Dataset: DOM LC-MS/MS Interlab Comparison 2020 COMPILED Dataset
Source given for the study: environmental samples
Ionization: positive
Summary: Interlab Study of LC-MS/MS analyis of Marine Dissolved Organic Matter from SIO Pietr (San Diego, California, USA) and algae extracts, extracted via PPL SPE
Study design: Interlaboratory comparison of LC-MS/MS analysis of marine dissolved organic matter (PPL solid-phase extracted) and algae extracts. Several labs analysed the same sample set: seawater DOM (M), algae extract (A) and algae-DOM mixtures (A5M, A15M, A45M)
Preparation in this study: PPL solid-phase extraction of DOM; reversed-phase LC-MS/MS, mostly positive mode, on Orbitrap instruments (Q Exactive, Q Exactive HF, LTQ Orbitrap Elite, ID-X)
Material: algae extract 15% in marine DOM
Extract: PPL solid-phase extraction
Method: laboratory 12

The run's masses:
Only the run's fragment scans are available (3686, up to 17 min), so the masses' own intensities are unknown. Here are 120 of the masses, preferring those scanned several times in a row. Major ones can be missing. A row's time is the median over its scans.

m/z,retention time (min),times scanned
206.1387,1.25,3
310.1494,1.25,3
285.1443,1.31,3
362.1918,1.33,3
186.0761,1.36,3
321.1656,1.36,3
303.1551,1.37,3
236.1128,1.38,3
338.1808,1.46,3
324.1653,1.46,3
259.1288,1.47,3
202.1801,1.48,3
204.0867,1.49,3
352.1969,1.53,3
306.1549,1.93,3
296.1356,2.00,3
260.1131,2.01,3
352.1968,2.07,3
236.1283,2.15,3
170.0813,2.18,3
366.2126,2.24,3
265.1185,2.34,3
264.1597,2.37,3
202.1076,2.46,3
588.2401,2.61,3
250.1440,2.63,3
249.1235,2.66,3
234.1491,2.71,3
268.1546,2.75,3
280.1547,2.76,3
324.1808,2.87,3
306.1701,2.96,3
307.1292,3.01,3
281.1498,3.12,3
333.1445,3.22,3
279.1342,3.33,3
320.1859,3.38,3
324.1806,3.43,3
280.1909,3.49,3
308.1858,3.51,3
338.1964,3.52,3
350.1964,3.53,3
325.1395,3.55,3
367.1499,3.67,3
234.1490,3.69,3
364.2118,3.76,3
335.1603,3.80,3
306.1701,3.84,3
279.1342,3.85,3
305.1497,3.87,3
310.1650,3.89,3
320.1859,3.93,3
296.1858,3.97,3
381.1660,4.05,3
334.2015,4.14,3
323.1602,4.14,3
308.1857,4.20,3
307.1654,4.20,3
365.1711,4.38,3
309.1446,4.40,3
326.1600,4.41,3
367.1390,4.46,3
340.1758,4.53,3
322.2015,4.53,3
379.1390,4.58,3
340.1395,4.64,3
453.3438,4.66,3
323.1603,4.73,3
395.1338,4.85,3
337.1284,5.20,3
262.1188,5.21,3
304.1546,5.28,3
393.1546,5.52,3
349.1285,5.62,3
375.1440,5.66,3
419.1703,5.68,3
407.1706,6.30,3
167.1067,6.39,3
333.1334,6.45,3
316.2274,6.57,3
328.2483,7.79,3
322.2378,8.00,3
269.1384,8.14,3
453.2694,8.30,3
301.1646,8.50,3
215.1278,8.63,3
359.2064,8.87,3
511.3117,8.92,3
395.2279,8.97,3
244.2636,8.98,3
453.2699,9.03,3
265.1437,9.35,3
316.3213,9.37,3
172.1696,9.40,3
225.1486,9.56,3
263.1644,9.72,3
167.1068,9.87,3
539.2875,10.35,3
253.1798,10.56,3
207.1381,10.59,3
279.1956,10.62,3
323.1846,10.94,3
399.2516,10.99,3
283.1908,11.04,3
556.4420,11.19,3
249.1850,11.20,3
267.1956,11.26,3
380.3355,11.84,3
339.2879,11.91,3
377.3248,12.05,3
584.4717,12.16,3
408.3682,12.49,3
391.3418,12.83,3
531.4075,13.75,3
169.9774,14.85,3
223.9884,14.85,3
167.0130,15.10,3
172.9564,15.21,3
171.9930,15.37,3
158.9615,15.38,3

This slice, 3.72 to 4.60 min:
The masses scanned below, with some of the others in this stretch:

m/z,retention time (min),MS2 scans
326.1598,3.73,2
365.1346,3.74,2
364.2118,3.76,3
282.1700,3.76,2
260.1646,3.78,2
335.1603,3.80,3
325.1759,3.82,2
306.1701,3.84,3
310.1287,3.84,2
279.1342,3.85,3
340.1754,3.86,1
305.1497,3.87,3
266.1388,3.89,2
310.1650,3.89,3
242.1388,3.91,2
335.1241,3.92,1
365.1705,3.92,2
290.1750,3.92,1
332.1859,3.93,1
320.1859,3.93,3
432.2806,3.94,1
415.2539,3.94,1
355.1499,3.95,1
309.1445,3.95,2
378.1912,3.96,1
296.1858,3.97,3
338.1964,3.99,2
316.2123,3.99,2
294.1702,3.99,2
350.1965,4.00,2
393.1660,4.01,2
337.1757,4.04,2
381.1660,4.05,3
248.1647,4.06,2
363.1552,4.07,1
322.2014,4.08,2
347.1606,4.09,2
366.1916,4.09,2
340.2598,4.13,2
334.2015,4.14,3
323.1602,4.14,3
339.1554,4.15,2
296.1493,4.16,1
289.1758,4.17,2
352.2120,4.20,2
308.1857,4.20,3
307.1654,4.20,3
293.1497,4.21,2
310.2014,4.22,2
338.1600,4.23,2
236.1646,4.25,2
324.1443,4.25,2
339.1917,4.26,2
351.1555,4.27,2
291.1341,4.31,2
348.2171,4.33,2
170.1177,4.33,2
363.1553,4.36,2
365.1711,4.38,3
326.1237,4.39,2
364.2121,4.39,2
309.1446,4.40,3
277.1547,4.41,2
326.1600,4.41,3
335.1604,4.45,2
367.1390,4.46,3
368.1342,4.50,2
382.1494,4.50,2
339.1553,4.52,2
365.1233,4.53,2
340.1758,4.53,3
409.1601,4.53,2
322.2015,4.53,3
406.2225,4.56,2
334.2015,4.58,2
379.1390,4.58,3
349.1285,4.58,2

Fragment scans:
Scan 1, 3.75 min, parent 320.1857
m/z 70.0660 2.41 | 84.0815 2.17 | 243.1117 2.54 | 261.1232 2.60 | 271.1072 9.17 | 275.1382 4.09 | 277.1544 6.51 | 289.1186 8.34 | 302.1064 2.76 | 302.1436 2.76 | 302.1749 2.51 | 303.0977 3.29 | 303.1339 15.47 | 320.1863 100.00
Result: Precursor loses H2O to 302.1749. By mass alone: 84.0815 C5H10N+, 70.0660 C4H8N+. Commonly read as 70.0660 (proline immonium), though other structures fit. No confident formula. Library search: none.

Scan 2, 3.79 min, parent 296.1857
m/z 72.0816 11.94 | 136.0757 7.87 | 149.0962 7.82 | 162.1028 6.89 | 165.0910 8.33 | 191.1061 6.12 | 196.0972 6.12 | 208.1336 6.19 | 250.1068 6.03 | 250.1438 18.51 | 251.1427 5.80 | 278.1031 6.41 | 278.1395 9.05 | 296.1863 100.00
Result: Likely formula C16H25NO4 ([M+H]+, ion C16H26NO4+). Estimated probability 0.71.
Annotated peaks:
  72.0816 = C4H10N+
  136.0757 = C8H10NO+
  149.0962 = C10H13O+
  165.0910 = C10H13O2+
  196.0972 = C10H14NO3+
  208.1336 = C12H18NO2+
  250.1438 = C14H20NO3+
  296.1863 = C16H26NO4+ (precursor)

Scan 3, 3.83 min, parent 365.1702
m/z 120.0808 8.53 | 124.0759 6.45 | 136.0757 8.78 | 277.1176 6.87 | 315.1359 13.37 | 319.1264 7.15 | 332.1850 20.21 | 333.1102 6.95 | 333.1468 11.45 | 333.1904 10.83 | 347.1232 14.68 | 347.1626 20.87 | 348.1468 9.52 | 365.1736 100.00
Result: Tentative composition C18H25N2O6+. This scan alone may not settle the call. Estimated probability 0.86.
Annotated peaks:
  120.0808 = C8H10N+
  124.0759 = C7H10NO+
  136.0757 = C8H10NO+
  315.1359 = C17H19N2O4+
  333.1468 = C17H21N2O5+
  347.1626 = C18H23N2O5+
  365.1736 = C18H25N2O6+ (precursor)

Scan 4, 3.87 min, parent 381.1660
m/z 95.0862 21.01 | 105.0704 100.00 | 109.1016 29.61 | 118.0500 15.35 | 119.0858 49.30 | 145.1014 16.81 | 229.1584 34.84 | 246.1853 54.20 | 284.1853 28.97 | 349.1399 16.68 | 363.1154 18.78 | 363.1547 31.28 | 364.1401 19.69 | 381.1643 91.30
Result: Tentative composition C18H25N2O7+. This ion alone may not settle the call. Estimated probability 0.80.
Annotated peaks:
  95.0862 = C7H11+
  105.0704 = C8H9+
  109.1016 = C8H13+
  118.0500 = C4H8NO3+
  119.0858 = C9H11+
  145.1014 = C11H13+
  246.1853 = C16H24NO+
  349.1399 = C17H21N2O6+
  364.1401 = C18H22NO7+
  381.1643 = C18H25N2O7+ (precursor)

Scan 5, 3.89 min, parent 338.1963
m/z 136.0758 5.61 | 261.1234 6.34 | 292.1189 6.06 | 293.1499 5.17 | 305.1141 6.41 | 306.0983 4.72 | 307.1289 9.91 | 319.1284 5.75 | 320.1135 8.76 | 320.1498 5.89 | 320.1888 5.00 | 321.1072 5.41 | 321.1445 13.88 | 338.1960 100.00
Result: Tentative composition C18H28NO5+. This scan alone may not settle the call.

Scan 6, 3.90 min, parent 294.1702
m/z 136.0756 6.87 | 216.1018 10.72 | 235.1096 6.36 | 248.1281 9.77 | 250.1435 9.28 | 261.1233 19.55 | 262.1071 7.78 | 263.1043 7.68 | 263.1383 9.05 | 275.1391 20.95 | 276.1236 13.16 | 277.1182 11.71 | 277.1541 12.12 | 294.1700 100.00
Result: Tentative composition C16H24NO4+. This scan alone may not settle the call.

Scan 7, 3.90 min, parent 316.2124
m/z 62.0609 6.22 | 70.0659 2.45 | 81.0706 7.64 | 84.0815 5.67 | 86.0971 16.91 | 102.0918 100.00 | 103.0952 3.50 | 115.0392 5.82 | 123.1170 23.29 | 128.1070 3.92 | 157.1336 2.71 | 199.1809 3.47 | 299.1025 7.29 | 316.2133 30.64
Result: Likely formula C16H29NO5 ([M+H]+, ion C16H30NO5+). Estimated probability 0.94. Likely class: Fatty Acyls.
Annotated peaks:
  62.0609 = C2H8NO+
  81.0706 = C6H9+
  84.0815 = C5H10N+
  86.0971 = C5H12N+
  102.0918 = C5H12NO+
  115.0392 = C5H7O3+
  123.1170 = C9H15+
  316.2133 = C16H30NO5+ (precursor)
Structure candidates for C16H29NO5 [M+H]+, most likely first:
  10% COC(=O)CCC(=O)OCCN1C(C)(C)CC(O)CC1(C)C
  4% CC1(C)CC(OC(=O)CCCC(=O)O)CC(C)(C)N1CCO (in silico)
  4% COC(=O)CCC(=O)OC1CC(C)(C)N(CCO)C(C)(C)C1 (in silico)
  82% other

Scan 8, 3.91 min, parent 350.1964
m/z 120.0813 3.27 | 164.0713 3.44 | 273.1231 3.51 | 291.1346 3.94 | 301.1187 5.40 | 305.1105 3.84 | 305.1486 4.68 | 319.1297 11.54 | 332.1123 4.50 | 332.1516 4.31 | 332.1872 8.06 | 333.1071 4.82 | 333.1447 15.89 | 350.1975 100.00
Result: Tentative composition C19H28NO5+. This scan alone may not settle the call.

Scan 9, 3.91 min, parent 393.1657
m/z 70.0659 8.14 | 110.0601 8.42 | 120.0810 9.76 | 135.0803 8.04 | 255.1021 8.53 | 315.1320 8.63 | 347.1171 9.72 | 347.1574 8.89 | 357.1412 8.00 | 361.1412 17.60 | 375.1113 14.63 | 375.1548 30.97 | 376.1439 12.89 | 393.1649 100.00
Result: Tentative composition C19H25N2O7+. Estimated probability 0.78.
Annotated peaks:
  70.0659 = C4H8N+
  110.0601 = C6H8NO+
  120.0810 = C8H10N+
  135.0803 = C9H11O+
  255.1021 = C16H15O3+
  315.1320 = C14H21NO7+•
  361.1412 = C18H21N2O6+
  375.1548 = C19H23N2O6+
  393.1649 = C19H25N2O7+ (precursor)

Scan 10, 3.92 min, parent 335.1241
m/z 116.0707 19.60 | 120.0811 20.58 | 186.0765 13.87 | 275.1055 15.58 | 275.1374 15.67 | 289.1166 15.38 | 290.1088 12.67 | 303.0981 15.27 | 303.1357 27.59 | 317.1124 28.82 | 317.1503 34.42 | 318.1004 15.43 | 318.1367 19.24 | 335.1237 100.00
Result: Precursor loses CH4O to 303.0981. By mass alone: 120.0811 C8H10N+, 116.0707 C5H10NO2+. Commonly read as 120.0811 (phenylalanine immonium), though other structures fit. No confident formula. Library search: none.

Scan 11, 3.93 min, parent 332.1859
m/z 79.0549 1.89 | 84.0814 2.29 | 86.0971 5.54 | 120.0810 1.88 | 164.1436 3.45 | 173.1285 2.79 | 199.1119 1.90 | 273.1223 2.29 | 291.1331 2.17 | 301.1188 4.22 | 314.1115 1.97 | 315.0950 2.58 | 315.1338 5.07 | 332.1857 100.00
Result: Tentative composition C19H26NO4+. Estimated probability 0.84.
Annotated peaks:
  79.0549 = C6H7+
  84.0814 = C5H10N+
  86.0971 = C5H12N+
  120.0810 = C8H10N+
  164.1436 = C11H18N+
  199.1119 = C14H15O+
  332.1857 = C19H26NO4+ (precursor)

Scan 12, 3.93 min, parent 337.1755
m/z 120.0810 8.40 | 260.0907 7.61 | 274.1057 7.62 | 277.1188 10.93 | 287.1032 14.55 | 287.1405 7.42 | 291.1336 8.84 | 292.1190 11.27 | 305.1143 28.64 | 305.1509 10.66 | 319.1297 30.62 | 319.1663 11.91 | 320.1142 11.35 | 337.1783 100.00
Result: Tentative composition C17H25N2O5+. The call may need more than this one scan. Estimated probability 0.73.
Annotated peaks:
  120.0810 = C8H10N+
  277.1188 = C14H17N2O4+
  287.1405 = C16H19N2O3+
  292.1190 = C15H18NO5+
  305.1509 = C16H21N2O4+
  319.1663 = C17H23N2O4+
  337.1783 = C17H25N2O5+ (precursor)

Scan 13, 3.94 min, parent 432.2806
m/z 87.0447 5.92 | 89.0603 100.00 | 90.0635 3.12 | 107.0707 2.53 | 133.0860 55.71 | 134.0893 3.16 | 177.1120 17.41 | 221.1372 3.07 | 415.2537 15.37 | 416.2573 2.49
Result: [M+NH4]+ of C18H38O10, probably Nonaethylene glycol, OCCOCCOCCOCCOCCOCCOCCOCCOCCO. Estimated probability 0.88. Likely class: Organooxygen compounds.
Annotated peaks:
  87.0447 = C4H7O2+
  89.0603 = C4H9O2+ from *CCOCCO
  177.1120 = C8H17O4+ from *CCOCCOCCOCCO
  415.2537 = C18H39O10+
Structure candidates for C18H38O10 [M+NH4]+, most likely first:
  88% Nonaethylene glycol, OCCOCCOCCOCCOCCOCCOCCOCCOCCO
  12% other

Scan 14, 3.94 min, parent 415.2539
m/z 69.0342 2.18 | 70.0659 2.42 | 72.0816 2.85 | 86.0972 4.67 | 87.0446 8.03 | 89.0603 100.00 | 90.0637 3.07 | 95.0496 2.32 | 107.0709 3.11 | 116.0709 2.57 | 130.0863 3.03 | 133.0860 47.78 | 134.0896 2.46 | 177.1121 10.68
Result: Comes out with scan 13, and together they fit one molecule, C18H38O10, as [M+NH4]+ there and [M+H]+ here. [M+H]+ of C18H38O10, probably Nonaethylene glycol, OCCOCCOCCOCCOCCOCCOCCOCCOCCO. Estimated probability 0.89.
Annotated peaks:
  87.0446 = C4H7O2+
  89.0603 = C4H9O2+ from *CCOCCO
  177.1121 = C8H17O4+ from *CCOCCOCCOCCO
Structure candidates for C18H38O10 [M+H]+, most likely first:
  89% Nonaethylene glycol, OCCOCCOCCOCCOCCOCCOCCOCCOCCO
  11% other

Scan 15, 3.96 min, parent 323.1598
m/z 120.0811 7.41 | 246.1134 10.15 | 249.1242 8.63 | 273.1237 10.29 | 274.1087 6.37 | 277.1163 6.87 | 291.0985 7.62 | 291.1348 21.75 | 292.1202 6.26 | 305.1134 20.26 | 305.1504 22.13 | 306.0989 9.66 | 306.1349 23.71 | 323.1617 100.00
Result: Tentative composition C16H23N2O5+. Estimated probability 0.81.
Annotated peaks:
  120.0811 = C8H10N+
  246.1134 = C14H16NO3+
  249.1242 = C13H17N2O3+
  273.1237 = C15H17N2O3+
  274.1087 = C15H16NO4+
  291.1348 = C15H19N2O4+
  305.1504 = C16H21N2O4+
  306.1349 = C16H20NO5+
  323.1617 = C16H23N2O5+ (precursor)

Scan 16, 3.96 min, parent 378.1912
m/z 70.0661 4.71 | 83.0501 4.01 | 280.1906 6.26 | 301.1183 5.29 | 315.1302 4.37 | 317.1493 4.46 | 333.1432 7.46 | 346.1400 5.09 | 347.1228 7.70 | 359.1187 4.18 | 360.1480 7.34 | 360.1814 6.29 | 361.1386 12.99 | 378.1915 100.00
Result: Tentative composition C20H28NO6+.

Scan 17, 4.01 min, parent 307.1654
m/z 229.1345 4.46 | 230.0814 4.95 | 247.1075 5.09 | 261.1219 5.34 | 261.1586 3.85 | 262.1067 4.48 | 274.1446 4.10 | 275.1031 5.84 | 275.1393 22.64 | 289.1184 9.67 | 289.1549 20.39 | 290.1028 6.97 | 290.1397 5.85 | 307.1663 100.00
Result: Ion formula C16H23N2O4+; adduct and structure open. Estimated probability 0.97.
Annotated peaks:
  229.1345 = C14H17N2O+
  230.0814 = C13H12NO3+
  247.1075 = C13H15N2O3+
  275.1393 = C15H19N2O3+
  289.1549 = C16H21N2O3+
  290.1397 = C16H20NO4+
  307.1663 = C16H23N2O4+ (precursor)

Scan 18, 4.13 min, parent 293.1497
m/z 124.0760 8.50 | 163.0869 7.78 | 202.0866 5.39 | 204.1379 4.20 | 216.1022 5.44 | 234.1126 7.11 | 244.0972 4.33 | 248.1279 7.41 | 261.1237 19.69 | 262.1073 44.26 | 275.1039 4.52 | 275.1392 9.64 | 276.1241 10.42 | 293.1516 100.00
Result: Ion formula C15H21N2O4+; adduct and structure open. Estimated probability 0.99.
Annotated peaks:
  124.0760 = C7H10NO+
  163.0869 = C9H11N2O+
  202.0866 = C12H12NO2+
  216.1022 = C13H14NO2+
  234.1126 = C13H16NO3+
  244.0972 = C14H14NO3+
  248.1279 = C14H18NO3+
  261.1237 = C14H17N2O3+
  262.1073 = C14H16NO4+
  275.1392 = C15H19N2O3+
  276.1241 = C15H18NO4+
  293.1516 = C15H21N2O4+ (precursor)

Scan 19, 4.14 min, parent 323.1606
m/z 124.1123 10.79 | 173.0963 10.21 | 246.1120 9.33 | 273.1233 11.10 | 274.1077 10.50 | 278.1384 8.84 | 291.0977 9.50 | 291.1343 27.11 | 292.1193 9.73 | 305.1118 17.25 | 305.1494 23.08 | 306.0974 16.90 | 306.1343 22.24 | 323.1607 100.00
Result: Ion formula C16H23N2O5+; adduct and structure open. Estimated probability 1.00.
Annotated peaks:
  124.1123 = C8H14N+
  173.0963 = C12H13O+
  273.1233 = C15H17N2O3+
  274.1077 = C15H16NO4+
  291.1343 = C15H19N2O4+
  292.1193 = C15H18NO5+
  305.1494 = C16H21N2O4+
  306.1343 = C16H20NO5+
  323.1607 = C16H23N2O5+ (precursor)

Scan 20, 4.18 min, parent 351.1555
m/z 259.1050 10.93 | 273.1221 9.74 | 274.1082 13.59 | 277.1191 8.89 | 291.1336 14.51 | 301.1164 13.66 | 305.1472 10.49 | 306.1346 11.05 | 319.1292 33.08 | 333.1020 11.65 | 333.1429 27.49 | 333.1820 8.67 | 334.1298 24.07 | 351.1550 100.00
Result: Ion formula C17H23N2O6+; adduct and structure open. Estimated probability 0.98.
Annotated peaks:
  259.1050 = C11H17NO6+•
  273.1221 = C12H19NO6+•
  274.1082 = C15H16NO4+
  277.1191 = C14H17N2O4+
  306.1346 = C16H20NO5+
  319.1292 = C16H19N2O5+
  334.1298 = C17H20NO6+
  351.1550 = C17H23N2O6+ (precursor)

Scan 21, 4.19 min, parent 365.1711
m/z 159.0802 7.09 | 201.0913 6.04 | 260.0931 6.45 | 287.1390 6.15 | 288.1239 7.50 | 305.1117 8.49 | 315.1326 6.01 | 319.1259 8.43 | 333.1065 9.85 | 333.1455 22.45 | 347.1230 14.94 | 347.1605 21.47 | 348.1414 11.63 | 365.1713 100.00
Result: Ion formula C18H25N2O6+; adduct and structure open. Estimated probability 0.97.
Annotated peaks:
  159.0802 = C11H11O+
  201.0913 = C13H13O2+
  260.0931 = C14H14NO4+
  287.1390 = C16H19N2O3+
  288.1239 = C16H18NO4+
  333.1455 = C17H21N2O5+
  347.1605 = C18H23N2O5+
  365.1713 = C18H25N2O6+ (precursor)

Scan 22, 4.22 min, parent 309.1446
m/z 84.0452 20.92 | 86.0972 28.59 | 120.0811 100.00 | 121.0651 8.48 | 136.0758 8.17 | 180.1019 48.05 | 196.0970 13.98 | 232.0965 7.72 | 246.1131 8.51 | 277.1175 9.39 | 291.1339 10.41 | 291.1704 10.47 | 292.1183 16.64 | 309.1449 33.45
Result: Ion formula C15H21N2O5+; adduct and structure open. Estimated probability 1.00. Likely class: Carboxylic acids and derivatives.
Annotated peaks:
  84.0452 = C4H6NO+
  86.0972 = C5H12N+
  120.0811 = C8H10N+
  121.0651 = C8H9O+
  136.0758 = C8H10NO+
  180.1019 = C10H14NO2+
  196.0970 = C10H14NO3+
  246.1131 = C14H16NO3+
  291.1339 = C15H19N2O4+
  292.1183 = C15H18NO5+
  309.1449 = C15H21N2O5+ (precursor)

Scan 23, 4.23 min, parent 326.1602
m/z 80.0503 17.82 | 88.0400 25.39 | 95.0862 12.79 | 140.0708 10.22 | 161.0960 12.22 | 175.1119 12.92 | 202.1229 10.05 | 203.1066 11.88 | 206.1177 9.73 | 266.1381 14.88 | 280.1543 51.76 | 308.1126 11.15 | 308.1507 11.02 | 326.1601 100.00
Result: Likely formula C16H23NO6 ([M+H]+, ion C16H24NO6+). Estimated probability 0.94.
Annotated peaks:
  80.0503 = C5H6N+
  88.0400 = C3H6NO2+
  95.0862 = C7H11+
  140.0708 = C7H10NO2+
  161.0960 = C11H13O+
  175.1119 = C12H15O+
  202.1229 = C13H16NO+
  203.1066 = C13H15O2+
  206.1177 = C12H16NO2+
  280.1543 = C15H22NO4+
  308.1507 = C16H22NO5+
  326.1601 = C16H24NO6+ (precursor)
Structure candidates for C16H23NO6 [M+H]+, most likely first:
  9% COC(=O)CC1C(C(C)=CC=CC(C)C(=O)O)CNC1C(=O)O (in silico)
  6% CC(=CC=CC(C)(C)C(=O)O)C1CNC(C(=O)O)C1CC(=O)O
  3% COC(=O)C(C)C=CC=C(C)C1CNC(C(=O)O)C1CC(=O)O (in silico)
  82% other

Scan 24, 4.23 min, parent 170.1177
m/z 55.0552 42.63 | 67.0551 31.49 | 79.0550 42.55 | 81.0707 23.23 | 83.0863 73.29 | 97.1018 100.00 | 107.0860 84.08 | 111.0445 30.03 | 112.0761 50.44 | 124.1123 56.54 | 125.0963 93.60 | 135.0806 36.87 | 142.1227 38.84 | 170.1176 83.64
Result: Ion formula C9H16NO2+; adduct and structure open. Estimated probability 1.00.
Annotated peaks:
  55.0552 = C4H7+
  67.0551 = C5H7+
  79.0550 = C6H7+
  81.0707 = C6H9+
  83.0863 = C6H11+
  97.1018 = C7H13+
  107.0860 = C8H11+
  111.0445 = C6H7O2+
  112.0761 = C6H10NO+
  124.1123 = C8H14N+
  125.0963 = C8H13O+
  135.0806 = C9H11O+
  142.1227 = C8H16NO+
  170.1176 = C9H16NO2+ (precursor)
Structure candidates for C9H17NO3 [M+H-H2O]+, most likely first:
  10% 9-amino-9-oxononanoic acid, NC(=O)CCCCCCCC(=O)O
  90% other

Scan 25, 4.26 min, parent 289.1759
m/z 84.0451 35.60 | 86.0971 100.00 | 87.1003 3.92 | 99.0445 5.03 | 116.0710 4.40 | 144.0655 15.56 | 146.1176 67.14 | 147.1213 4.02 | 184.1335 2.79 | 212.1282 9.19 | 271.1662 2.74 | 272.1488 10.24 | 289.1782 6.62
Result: Likely formula C13H24N2O5 ([M+H]+, ion C13H25N2O5+). Estimated probability 1.00. Likely class: Carboxylic acids and derivatives.
Annotated peaks:
  84.0451 = C4H6NO+
  86.0971 = C5H12N+
  99.0445 = C5H7O2+
  116.0710 = C5H10NO2+
  144.0655 = C6H10NO3+
  146.1176 = C7H16NO2+
  212.1282 = C11H18NO3+
  289.1782 = C13H25N2O5+ (precursor)
Structure candidates for C13H24N2O5 [M+H]+, most likely first:
  13% COC(=O)C(N)CCC(=O)NC(CC(C)C)C(=O)OC (in silico)
  87% other

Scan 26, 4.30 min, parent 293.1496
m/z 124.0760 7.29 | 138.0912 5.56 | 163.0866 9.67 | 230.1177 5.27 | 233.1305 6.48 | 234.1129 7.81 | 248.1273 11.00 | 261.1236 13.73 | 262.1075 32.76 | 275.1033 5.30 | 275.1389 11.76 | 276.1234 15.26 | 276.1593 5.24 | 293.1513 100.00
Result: Ion formula C15H21N2O4+; adduct and structure open. Estimated probability 0.99.
Annotated peaks:
  124.0760 = C7H10NO+
  138.0912 = C8H12NO+
  163.0866 = C9H11N2O+
  230.1177 = C14H16NO2+
  234.1129 = C13H16NO3+
  261.1236 = C14H17N2O3+
  262.1075 = C14H16NO4+
  275.1389 = C15H19N2O3+
  276.1234 = C15H18NO4+
  293.1513 = C15H21N2O4+ (precursor)

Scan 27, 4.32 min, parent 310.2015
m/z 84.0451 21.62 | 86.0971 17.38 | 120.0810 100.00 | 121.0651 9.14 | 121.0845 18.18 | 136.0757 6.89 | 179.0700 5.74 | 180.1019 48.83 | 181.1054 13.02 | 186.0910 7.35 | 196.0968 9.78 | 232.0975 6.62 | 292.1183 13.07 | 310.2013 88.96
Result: Ion formula C17H28NO4+; adduct and structure open. Estimated probability 0.99.
Annotated peaks:
  84.0451 = C4H6NO+
  86.0971 = C5H12N+
  120.0810 = C8H10N+
  121.0651 = C8H9O+
  136.0757 = C8H10NO+
  179.0700 = C10H11O3+
  180.1019 = C10H14NO2+
  196.0968 = C10H14NO3+
  310.2013 = C17H28NO4+ (precursor)

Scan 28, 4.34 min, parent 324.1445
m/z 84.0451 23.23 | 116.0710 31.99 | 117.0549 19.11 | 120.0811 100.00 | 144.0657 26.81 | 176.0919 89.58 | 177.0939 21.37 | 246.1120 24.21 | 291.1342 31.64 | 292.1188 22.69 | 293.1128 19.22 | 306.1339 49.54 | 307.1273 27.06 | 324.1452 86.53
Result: Likely formula C16H21NO6 ([M+H]+, ion C16H22NO6+). Estimated probability 0.93.
Annotated peaks:
  84.0451 = C4H6NO+
  116.0710 = C5H10NO2+
  117.0549 = C5H9O3+
  120.0811 = C8H10N+
  144.0657 = C6H10NO3+
  176.0919 = C7H14NO4+
  292.1188 = C15H18NO5+
  306.1339 = C16H20NO5+
  324.1452 = C16H22NO6+ (precursor)

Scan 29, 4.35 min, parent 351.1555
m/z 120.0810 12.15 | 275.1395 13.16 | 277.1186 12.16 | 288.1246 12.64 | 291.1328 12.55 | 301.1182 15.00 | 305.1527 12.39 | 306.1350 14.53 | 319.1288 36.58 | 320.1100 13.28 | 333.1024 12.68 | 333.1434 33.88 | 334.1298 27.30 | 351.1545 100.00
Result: Ion formula C17H23N2O6+; adduct and structure open. Estimated probability 0.97.
Annotated peaks:
  120.0810 = C8H10N+
  275.1395 = C15H19N2O3+
  277.1186 = C14H17N2O4+
  288.1246 = C16H18NO4+
  301.1182 = C16H17N2O4+
  306.1350 = C16H20NO5+
  319.1288 = C16H19N2O5+
  334.1298 = C17H20NO6+
  351.1545 = C17H23N2O6+ (precursor)

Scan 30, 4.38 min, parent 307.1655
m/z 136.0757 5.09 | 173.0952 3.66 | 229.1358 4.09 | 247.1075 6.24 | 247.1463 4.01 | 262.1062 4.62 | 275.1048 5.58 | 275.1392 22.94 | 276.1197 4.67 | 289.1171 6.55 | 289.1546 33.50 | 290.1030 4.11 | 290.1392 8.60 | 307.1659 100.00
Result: Ion formula C16H23N2O4+; adduct and structure open. Estimated probability 0.97.
Annotated peaks:
  136.0757 = C8H10NO+
  275.1392 = C15H19N2O3+
  289.1546 = C16H21N2O3+
  290.1392 = C16H20NO4+
  307.1659 = C16H23N2O4+ (precursor)

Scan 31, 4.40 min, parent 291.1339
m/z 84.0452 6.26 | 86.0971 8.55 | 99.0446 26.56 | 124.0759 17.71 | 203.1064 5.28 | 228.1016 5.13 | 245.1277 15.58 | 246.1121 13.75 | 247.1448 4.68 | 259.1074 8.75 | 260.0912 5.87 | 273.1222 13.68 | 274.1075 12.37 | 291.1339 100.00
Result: Ion formula C15H19N2O4+; adduct and structure open. Estimated probability 0.99.
Annotated peaks:
  84.0452 = C4H6NO+
  86.0971 = C5H12N+
  99.0446 = C5H7O2+
  124.0759 = C7H10NO+
  203.1064 = C13H15O2+
  247.1448 = C14H19N2O2+
  274.1075 = C15H16NO4+
  291.1339 = C15H19N2O4+ (precursor)

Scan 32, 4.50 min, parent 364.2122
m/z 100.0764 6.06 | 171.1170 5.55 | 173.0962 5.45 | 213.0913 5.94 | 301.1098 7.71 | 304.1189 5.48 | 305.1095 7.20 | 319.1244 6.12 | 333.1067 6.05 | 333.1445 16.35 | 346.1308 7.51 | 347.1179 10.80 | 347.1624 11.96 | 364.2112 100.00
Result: Ion formula C20H30NO5+; adduct and structure open.

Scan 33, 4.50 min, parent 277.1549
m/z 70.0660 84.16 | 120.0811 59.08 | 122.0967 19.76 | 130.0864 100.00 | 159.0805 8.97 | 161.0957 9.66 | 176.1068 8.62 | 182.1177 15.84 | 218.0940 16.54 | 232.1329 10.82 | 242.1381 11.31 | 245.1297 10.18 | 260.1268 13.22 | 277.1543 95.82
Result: Ion formula C15H21N2O3+; adduct and structure open. Estimated probability 1.00.
Annotated peaks:
  70.0660 = C4H8N+
  120.0811 = C8H10N+
  122.0967 = C8H12N+
  130.0864 = C6H12NO2+
  159.0805 = C11H11O+
  161.0957 = C11H13O+
  176.1068 = C11H14NO+
  182.1177 = C10H16NO2+
  218.0940 = C13H14O3+•
  245.1297 = C14H17N2O2+
  277.1543 = C15H21N2O3+ (precursor)

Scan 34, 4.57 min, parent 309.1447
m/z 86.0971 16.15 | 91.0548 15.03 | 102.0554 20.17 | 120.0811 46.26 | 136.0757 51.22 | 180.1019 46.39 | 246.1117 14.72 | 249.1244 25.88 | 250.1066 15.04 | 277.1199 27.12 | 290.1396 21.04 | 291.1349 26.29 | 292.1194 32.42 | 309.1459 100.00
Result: Likely formula C15H20N2O5 ([M+H]+, ion C15H21N2O5+). Estimated probability 0.99.
Annotated peaks:
  86.0971 = C5H12N+
  91.0548 = C7H7+
  102.0554 = C4H8NO2+
  120.0811 = C8H10N+
  136.0757 = C8H10NO+
  180.1019 = C10H14NO2+
  249.1244 = C13H17N2O3+
  277.1199 = C14H17N2O4+
  291.1349 = C15H19N2O4+
  292.1194 = C15H18NO5+
  309.1459 = C15H21N2O5+ (precursor)
Structure candidates for C15H20N2O5 [M+H]+, most likely first:
  6% COC(=O)C(Cc1ccccc1)NC(=O)C(N)CCC(=O)O
  5% COC(=O)CC(N)C(=O)NC(Cc1ccccc1)C(=O)OC
  3% COC(=O)C(Cc1ccccc1)NC(=O)CCC(N)C(=O)O (in silico)
  86% other

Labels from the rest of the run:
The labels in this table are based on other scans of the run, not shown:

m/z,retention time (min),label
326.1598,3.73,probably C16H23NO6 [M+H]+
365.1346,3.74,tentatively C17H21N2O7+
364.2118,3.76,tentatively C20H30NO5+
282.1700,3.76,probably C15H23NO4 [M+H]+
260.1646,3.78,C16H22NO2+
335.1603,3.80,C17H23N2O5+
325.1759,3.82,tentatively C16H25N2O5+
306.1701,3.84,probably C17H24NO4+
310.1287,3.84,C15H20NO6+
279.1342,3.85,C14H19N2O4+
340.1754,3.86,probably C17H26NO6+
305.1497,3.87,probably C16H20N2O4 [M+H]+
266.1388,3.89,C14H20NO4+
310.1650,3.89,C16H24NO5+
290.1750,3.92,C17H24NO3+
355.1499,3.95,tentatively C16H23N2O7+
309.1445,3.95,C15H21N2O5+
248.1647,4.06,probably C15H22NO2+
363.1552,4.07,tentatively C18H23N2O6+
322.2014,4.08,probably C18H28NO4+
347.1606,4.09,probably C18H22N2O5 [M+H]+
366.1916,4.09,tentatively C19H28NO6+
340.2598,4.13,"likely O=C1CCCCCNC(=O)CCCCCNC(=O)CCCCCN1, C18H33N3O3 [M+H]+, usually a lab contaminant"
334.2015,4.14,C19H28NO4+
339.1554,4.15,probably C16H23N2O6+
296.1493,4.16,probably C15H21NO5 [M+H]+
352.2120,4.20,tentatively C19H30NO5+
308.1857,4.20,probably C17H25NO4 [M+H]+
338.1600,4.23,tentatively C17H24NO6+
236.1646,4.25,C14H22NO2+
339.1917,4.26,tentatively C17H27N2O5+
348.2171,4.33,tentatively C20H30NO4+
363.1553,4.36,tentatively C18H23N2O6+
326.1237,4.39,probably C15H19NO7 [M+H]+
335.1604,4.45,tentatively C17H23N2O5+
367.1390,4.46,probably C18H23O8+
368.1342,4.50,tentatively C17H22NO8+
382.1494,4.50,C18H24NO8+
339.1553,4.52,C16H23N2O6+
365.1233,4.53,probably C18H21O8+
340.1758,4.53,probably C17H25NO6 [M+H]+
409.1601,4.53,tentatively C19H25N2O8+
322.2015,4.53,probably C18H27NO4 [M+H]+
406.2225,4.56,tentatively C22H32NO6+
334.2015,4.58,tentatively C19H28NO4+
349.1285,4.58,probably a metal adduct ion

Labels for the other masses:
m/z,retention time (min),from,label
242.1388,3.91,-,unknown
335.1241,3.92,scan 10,unknown
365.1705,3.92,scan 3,tentatively C18H25N2O6+
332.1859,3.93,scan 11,tentatively C19H26NO4+
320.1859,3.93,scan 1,unknown
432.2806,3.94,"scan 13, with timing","probably [M+NH4]+ of the molecule that gives 415.2539 (likely Nonaethylene glycol), usually a lab contaminant"
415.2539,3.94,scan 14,"likely Nonaethylene glycol, C18H38O10 [M+H]+, usually a lab contaminant"
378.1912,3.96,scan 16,tentatively C20H28NO6+
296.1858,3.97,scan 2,probably C16H25NO4 [M+H]+
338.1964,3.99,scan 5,tentatively C18H28NO5+
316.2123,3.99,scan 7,probably C16H29NO5 [M+H]+
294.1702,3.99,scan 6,tentatively C16H24NO4+
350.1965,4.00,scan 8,tentatively C19H28NO5+
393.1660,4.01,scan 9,tentatively C19H25N2O7+
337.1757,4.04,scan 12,tentatively C17H25N2O5+
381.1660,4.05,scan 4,tentatively C18H25N2O7+
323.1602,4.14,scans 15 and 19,tentatively C16H23N2O5+
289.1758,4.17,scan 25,probably C13H24N2O5 [M+H]+
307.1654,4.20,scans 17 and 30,C16H23N2O4+
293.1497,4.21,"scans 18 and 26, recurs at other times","C15H21N2O4+ (perhaps background, or a peak's tail)"
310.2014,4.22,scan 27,C17H28NO4+
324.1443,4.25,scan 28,probably C16H21NO6 [M+H]+
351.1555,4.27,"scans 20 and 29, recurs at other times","C17H23N2O6+ (perhaps background, or a peak's tail)"
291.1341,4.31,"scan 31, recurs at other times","C15H19N2O4+ (perhaps background, or a peak's tail)"
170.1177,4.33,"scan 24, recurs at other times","C9H16NO2+ (perhaps background, or a peak's tail)"
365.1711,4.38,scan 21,C18H25N2O6+
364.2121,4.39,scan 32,probably C20H30NO5+
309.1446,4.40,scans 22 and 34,probably C15H20N2O5 [M+H]+
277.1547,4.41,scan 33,C15H21N2O3+
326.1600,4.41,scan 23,probably C16H23NO6 [M+H]+
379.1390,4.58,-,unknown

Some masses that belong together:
- At 3.94 min, 2 masses probably come from one molecule, likely Nonaethylene glycol (C18H38O10), usually a lab contaminant: 415.2539 [M+H]+ and 432.2806 [M+NH4]+.